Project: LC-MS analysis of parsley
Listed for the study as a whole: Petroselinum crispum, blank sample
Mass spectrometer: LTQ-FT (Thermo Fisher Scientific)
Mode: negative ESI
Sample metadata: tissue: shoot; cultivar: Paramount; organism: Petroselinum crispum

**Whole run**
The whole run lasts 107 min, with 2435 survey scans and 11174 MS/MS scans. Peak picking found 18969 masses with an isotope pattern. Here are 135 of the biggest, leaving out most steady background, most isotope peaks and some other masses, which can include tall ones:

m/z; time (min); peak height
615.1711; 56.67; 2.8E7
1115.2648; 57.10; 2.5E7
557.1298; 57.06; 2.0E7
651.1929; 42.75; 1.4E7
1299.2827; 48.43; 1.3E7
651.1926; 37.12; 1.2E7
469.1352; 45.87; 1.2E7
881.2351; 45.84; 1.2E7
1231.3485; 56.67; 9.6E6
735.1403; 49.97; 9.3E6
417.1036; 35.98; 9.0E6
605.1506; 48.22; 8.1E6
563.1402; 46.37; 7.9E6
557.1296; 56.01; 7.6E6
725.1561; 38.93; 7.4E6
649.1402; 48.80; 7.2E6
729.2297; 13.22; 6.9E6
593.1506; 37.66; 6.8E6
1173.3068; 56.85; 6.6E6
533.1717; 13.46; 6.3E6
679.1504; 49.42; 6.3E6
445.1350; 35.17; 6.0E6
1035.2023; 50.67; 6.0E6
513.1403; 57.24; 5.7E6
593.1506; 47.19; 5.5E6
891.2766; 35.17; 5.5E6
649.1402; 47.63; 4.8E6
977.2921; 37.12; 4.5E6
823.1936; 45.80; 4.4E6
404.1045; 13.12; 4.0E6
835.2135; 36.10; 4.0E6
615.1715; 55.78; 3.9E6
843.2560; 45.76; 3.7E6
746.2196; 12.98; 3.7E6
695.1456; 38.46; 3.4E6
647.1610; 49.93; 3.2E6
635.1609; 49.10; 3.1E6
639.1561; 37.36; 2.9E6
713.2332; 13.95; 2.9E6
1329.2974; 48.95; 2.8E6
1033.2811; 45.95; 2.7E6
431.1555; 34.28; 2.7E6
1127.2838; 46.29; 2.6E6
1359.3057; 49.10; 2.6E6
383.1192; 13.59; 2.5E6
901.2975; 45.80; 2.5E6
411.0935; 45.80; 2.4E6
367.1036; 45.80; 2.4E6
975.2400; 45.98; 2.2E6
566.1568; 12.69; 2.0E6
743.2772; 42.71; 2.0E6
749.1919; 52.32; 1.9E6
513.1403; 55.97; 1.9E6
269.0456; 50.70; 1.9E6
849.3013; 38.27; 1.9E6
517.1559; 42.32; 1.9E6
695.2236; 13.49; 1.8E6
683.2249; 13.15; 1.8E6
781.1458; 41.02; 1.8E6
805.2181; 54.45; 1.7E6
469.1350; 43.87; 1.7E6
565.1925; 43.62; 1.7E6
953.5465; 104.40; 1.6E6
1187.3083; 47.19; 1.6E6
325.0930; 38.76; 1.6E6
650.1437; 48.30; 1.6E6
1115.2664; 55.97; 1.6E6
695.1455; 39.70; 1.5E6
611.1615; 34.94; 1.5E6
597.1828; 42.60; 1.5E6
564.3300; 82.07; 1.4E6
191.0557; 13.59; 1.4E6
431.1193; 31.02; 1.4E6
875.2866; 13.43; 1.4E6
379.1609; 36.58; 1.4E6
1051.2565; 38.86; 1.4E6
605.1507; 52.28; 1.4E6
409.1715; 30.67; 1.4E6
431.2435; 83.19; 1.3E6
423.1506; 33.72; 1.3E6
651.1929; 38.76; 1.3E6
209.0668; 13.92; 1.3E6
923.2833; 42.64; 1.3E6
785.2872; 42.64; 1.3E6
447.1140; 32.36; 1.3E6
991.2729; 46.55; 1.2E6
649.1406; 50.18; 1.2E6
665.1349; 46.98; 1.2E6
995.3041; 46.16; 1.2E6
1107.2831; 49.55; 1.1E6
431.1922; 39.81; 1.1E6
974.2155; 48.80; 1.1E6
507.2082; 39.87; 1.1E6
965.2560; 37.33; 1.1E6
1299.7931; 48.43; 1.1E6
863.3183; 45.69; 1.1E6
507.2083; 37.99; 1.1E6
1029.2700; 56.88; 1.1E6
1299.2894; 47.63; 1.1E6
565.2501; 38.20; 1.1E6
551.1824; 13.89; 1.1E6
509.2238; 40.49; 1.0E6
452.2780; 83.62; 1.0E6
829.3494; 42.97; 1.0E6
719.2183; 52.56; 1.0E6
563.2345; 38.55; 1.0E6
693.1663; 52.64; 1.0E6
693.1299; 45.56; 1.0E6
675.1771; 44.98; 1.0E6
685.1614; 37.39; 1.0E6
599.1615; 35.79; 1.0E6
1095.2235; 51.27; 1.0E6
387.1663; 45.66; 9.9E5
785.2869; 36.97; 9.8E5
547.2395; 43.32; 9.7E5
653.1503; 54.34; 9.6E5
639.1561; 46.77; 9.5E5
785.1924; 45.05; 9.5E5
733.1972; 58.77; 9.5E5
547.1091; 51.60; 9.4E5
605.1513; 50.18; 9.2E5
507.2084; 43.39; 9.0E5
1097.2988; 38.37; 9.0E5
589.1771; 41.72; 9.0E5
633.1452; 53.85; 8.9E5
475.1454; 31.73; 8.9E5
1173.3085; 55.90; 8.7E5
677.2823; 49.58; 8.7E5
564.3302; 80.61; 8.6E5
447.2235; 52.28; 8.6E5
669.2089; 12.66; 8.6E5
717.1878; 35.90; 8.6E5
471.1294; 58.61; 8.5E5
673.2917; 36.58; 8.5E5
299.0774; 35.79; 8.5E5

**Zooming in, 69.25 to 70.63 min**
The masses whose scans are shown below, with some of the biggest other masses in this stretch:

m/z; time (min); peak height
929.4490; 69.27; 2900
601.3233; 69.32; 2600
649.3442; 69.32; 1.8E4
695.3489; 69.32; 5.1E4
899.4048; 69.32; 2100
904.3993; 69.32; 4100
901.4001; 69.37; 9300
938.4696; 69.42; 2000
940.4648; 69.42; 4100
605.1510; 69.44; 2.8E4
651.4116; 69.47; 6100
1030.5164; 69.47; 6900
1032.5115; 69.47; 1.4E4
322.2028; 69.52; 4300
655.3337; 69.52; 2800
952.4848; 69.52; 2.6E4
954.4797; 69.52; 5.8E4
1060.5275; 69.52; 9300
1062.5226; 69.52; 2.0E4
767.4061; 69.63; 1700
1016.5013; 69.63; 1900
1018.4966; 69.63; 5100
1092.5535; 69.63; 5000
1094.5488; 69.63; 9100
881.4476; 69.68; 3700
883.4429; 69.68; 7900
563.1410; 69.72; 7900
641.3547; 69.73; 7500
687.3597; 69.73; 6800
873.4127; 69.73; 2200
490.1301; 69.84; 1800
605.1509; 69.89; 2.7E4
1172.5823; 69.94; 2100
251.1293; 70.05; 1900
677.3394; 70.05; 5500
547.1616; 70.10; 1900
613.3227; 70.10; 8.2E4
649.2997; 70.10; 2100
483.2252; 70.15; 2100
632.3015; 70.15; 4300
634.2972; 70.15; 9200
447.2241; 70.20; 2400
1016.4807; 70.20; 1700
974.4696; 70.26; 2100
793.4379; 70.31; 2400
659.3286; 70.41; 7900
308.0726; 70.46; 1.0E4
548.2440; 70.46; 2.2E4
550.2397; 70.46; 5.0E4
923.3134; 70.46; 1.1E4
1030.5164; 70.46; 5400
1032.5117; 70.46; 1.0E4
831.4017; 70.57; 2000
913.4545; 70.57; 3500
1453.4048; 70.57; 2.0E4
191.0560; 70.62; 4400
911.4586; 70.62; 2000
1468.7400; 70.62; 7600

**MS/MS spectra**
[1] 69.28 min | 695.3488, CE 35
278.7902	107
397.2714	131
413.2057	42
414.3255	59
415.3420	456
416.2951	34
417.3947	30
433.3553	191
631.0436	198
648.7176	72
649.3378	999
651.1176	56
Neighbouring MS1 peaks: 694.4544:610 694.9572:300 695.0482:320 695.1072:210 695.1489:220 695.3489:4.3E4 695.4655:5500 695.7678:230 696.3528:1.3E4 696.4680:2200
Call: Tentative composition C32H55O16-. A better scan would help confirm this.

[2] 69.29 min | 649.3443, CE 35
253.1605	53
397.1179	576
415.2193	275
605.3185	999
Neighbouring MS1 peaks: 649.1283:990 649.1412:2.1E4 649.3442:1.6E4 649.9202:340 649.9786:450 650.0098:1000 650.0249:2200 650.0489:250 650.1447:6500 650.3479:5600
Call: Tentative composition C31H53O14-. This ion alone may not settle the call. The spectrum may be mixed.

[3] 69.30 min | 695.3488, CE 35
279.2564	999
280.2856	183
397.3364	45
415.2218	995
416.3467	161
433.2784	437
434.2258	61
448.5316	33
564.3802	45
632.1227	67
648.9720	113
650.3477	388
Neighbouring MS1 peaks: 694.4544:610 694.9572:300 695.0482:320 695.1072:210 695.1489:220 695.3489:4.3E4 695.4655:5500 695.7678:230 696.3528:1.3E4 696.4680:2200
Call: Tentative composition C32H55O16-. A better scan would help confirm this.

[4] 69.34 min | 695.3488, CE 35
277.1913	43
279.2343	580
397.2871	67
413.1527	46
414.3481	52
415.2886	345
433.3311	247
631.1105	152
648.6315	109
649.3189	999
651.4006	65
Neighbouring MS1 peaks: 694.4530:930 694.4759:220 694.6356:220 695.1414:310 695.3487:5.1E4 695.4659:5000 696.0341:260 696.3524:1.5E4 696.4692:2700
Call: Tentative composition C32H55O16-. A better scan would help confirm this. Some main peaks are unassigned, so the spectrum may be mixed.

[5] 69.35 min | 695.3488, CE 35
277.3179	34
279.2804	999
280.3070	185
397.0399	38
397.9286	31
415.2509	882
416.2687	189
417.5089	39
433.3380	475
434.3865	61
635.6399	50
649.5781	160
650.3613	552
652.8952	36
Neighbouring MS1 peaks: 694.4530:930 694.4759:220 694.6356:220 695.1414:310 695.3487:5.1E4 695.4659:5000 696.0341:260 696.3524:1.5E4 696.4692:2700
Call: Tentative composition C32H55O16-. A better scan would help confirm this. Some main peaks are unassigned, so the spectrum may be mixed.

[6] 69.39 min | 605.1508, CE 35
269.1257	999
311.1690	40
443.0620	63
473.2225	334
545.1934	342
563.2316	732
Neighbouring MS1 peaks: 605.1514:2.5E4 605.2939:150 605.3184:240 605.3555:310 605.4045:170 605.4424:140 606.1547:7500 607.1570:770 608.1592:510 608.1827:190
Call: Ion formula C28H29O15-; adduct and structure open. A better scan would help confirm this. Some main peaks are unassigned, so the spectrum may be mixed.

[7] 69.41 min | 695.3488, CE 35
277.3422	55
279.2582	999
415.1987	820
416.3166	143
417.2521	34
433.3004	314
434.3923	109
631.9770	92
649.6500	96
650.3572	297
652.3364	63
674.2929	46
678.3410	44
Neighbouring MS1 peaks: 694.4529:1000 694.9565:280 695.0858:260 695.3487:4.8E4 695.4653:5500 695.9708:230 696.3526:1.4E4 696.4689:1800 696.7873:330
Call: Tentative composition C32H55O16-. A better scan would help confirm this.

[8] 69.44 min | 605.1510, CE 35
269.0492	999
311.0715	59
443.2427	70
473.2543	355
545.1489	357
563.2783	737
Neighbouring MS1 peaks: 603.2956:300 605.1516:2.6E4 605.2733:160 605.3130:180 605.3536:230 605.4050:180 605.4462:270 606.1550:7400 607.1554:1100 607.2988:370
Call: Tentative composition C28H29O15-.

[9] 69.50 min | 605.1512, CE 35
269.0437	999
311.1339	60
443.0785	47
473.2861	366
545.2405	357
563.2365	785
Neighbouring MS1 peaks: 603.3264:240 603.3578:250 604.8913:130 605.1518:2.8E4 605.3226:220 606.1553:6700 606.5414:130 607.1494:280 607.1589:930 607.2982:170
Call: Ion formula C28H29O15-; adduct and structure open. A better scan would help confirm this. Some main peaks are unassigned, so the spectrum may be mixed.

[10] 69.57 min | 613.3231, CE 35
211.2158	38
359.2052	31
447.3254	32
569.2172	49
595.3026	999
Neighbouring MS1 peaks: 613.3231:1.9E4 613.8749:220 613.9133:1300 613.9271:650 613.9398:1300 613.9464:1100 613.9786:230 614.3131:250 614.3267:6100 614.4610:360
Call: Ion formula C31H49O12-; adduct and structure open. A better scan would help confirm this. Some main peaks are unassigned, so the spectrum may be mixed.

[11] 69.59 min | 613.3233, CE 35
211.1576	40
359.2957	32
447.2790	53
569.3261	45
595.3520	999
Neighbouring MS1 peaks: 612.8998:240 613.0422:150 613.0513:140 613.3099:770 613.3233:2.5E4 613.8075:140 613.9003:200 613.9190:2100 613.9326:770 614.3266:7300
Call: Ion formula C31H49O12-; adduct and structure open. A better scan would help confirm this. Some main peaks are unassigned, so the spectrum may be mixed.

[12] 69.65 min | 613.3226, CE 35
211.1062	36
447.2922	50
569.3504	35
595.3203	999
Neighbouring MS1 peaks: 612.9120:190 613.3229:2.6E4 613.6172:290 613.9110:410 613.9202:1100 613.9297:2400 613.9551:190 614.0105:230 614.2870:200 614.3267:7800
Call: Ion formula C31H49O12-; adduct and structure open. A better scan would help confirm this.

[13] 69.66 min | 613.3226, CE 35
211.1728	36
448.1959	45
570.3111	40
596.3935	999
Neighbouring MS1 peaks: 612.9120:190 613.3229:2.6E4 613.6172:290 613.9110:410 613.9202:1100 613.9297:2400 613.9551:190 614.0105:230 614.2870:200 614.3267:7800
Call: Ion formula C31H49O12-; adduct and structure open. A better scan would help confirm this. Some main peaks are unassigned, so the spectrum may be mixed.

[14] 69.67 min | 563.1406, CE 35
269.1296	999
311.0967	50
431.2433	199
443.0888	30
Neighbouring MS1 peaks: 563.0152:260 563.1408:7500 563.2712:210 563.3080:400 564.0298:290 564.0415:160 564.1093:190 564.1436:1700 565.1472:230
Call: Ion formula C26H27O14-; adduct and structure open. A better scan would help confirm this. Some main peaks are unassigned, so the spectrum may be mixed.

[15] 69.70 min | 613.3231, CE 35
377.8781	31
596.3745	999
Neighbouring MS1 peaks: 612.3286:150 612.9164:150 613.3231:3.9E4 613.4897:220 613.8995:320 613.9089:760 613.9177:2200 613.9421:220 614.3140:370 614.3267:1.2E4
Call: Ion formula C31H49O12-; adduct and structure open. A better scan would help confirm this. Some main peaks are unassigned, so the spectrum may be mixed.

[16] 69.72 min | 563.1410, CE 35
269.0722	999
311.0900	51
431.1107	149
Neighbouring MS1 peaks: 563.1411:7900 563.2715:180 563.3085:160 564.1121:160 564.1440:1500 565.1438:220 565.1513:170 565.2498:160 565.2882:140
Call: Ion formula C26H27O14-; adduct and structure open. A better scan would help confirm this. Some main peaks are unassigned, so the spectrum may be mixed.

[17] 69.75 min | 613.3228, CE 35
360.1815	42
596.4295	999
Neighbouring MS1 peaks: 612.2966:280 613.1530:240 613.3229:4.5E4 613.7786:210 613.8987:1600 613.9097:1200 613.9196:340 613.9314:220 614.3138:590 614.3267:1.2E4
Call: Ion formula C31H49O12-; adduct and structure open. A better scan would help confirm this. Some main peaks are unassigned, so the spectrum may be mixed.

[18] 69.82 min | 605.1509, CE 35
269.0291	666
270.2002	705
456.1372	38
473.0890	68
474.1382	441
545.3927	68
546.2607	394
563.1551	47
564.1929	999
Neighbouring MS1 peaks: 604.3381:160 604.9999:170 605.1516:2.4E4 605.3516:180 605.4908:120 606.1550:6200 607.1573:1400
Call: Peaks explained: 473.0890 C26H17O9-, 269.0291 C11H9O8-. Tentative composition C28H29O15-.

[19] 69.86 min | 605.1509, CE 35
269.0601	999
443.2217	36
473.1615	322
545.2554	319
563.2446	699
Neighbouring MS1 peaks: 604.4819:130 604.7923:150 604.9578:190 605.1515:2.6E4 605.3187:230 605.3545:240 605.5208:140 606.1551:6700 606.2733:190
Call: Tentative composition C28H29O15-. A better scan would help confirm this. Some main peaks are unassigned, so the spectrum may be mixed.

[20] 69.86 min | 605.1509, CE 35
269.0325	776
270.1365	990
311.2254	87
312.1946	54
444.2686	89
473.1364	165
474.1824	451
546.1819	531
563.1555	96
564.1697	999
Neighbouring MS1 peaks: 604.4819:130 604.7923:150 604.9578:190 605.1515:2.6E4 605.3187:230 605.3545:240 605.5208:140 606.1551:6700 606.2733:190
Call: Tentative composition C28H29O15-. A better scan would help confirm this. Some main peaks are unassigned, so the spectrum may be mixed.

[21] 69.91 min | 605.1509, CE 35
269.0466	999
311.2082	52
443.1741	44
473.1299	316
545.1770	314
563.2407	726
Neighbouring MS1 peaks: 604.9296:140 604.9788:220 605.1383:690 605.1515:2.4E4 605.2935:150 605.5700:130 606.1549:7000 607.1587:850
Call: Fragments: 473.1299 C20H25O13-, 269.0466 C15H9O5-. Tentative composition C28H29O15-.
Possible structures for C28H30O15 [M-H]- (probability):
  6''-Acetylapiin, CC(=O)OCC1OC(Oc2cc(O)c3c(=O)cc(-c4ccc(O)cc4)oc3c2)C(OC2OCC(O)(CO)C2O)C(O)C1O (5%)
  CC(=O)OCC1OC(Oc2cc3c(c(O)c2C)C(=O)c2ccc(O)cc2C3=O)C(OC2OCC(O)C(O)C2O)C(O)C1O (5%)
  CC(=O)OC1C(Oc2cc(O)c3c(=O)cc(-c4ccc(O)cc4)oc3c2)OC(COC2OCC(O)(CO)C2O)C(O)C1O (4%)
  something else (86%)

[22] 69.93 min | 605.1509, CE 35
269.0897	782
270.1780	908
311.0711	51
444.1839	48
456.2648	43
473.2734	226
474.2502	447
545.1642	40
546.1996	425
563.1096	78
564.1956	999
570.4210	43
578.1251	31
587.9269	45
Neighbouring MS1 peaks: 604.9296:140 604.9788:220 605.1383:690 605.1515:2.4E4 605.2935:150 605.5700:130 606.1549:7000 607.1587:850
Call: Tentative composition C28H29O15-. A better scan would help confirm this. Some main peaks are unassigned, so the spectrum may be mixed.

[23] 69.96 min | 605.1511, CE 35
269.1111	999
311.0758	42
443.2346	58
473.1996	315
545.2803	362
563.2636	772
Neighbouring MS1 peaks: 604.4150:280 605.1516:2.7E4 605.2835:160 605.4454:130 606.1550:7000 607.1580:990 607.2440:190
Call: Ion formula C28H29O15-; adduct and structure open. A better scan would help confirm this. Some main peaks are unassigned, so the spectrum may be mixed.

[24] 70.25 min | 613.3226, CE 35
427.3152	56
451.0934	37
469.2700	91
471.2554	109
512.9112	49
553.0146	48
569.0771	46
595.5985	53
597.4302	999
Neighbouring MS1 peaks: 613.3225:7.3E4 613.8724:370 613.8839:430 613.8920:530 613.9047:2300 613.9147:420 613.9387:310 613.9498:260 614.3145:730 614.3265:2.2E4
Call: Tentative composition C31H49O12-. A better scan would help confirm this. Some main peaks are unassigned, so the spectrum may be mixed.

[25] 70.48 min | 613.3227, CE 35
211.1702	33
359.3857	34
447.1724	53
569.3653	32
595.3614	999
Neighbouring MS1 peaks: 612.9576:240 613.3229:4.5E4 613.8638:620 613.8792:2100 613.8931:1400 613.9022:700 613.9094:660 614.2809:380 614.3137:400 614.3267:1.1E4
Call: Tentative composition C31H49O12-. A better scan would help confirm this. Some main peaks are unassigned, so the spectrum may be mixed.

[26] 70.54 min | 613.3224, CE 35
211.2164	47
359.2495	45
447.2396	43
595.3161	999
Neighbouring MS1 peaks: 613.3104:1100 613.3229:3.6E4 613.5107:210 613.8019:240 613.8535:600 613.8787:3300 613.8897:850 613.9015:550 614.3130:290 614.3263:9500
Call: Ion formula C31H49O12-; adduct and structure open. A better scan would help confirm this.

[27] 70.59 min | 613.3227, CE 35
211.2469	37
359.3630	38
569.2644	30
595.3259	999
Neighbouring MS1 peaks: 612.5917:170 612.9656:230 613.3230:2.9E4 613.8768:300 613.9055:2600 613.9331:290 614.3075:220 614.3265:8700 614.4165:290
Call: Ion formula C31H49O12-; adduct and structure open. A better scan would help confirm this. Some main peaks are unassigned, so the spectrum may be mixed.

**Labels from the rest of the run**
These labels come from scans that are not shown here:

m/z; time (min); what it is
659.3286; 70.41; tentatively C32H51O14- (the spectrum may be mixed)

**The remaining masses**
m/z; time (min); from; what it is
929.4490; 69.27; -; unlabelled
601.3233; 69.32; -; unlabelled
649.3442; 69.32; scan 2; tentatively C31H53O14- (the spectrum may be mixed)
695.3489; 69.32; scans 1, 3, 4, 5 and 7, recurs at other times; tentatively C32H55O16- (perhaps background, or a peak's tail)
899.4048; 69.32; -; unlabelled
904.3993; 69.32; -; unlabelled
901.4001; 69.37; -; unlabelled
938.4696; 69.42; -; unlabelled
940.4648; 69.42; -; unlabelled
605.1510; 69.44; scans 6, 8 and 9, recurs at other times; probably C28H29O15- (the spectrum may be mixed) (perhaps background, or a peak's tail)
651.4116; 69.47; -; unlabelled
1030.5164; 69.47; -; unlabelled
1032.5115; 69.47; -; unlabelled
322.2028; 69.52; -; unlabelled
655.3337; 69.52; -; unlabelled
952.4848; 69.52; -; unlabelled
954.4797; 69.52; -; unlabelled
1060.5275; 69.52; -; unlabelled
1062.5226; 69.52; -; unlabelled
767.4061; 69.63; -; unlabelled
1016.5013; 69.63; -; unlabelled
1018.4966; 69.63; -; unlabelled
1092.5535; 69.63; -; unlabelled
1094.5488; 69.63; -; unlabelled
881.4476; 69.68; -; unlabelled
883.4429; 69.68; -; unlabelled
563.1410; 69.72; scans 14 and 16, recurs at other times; probably C26H27O14- (the spectrum may be mixed) (perhaps background, or a peak's tail)
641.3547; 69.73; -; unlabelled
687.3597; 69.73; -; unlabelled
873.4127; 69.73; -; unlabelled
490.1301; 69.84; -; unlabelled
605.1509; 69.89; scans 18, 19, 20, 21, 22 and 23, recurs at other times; tentatively C28H29O15- (perhaps background, or a peak's tail)
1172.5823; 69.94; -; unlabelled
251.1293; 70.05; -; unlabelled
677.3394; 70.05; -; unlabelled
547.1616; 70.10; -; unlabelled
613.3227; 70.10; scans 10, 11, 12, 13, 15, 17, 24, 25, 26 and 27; probably C31H49O12- (the spectrum may be mixed)
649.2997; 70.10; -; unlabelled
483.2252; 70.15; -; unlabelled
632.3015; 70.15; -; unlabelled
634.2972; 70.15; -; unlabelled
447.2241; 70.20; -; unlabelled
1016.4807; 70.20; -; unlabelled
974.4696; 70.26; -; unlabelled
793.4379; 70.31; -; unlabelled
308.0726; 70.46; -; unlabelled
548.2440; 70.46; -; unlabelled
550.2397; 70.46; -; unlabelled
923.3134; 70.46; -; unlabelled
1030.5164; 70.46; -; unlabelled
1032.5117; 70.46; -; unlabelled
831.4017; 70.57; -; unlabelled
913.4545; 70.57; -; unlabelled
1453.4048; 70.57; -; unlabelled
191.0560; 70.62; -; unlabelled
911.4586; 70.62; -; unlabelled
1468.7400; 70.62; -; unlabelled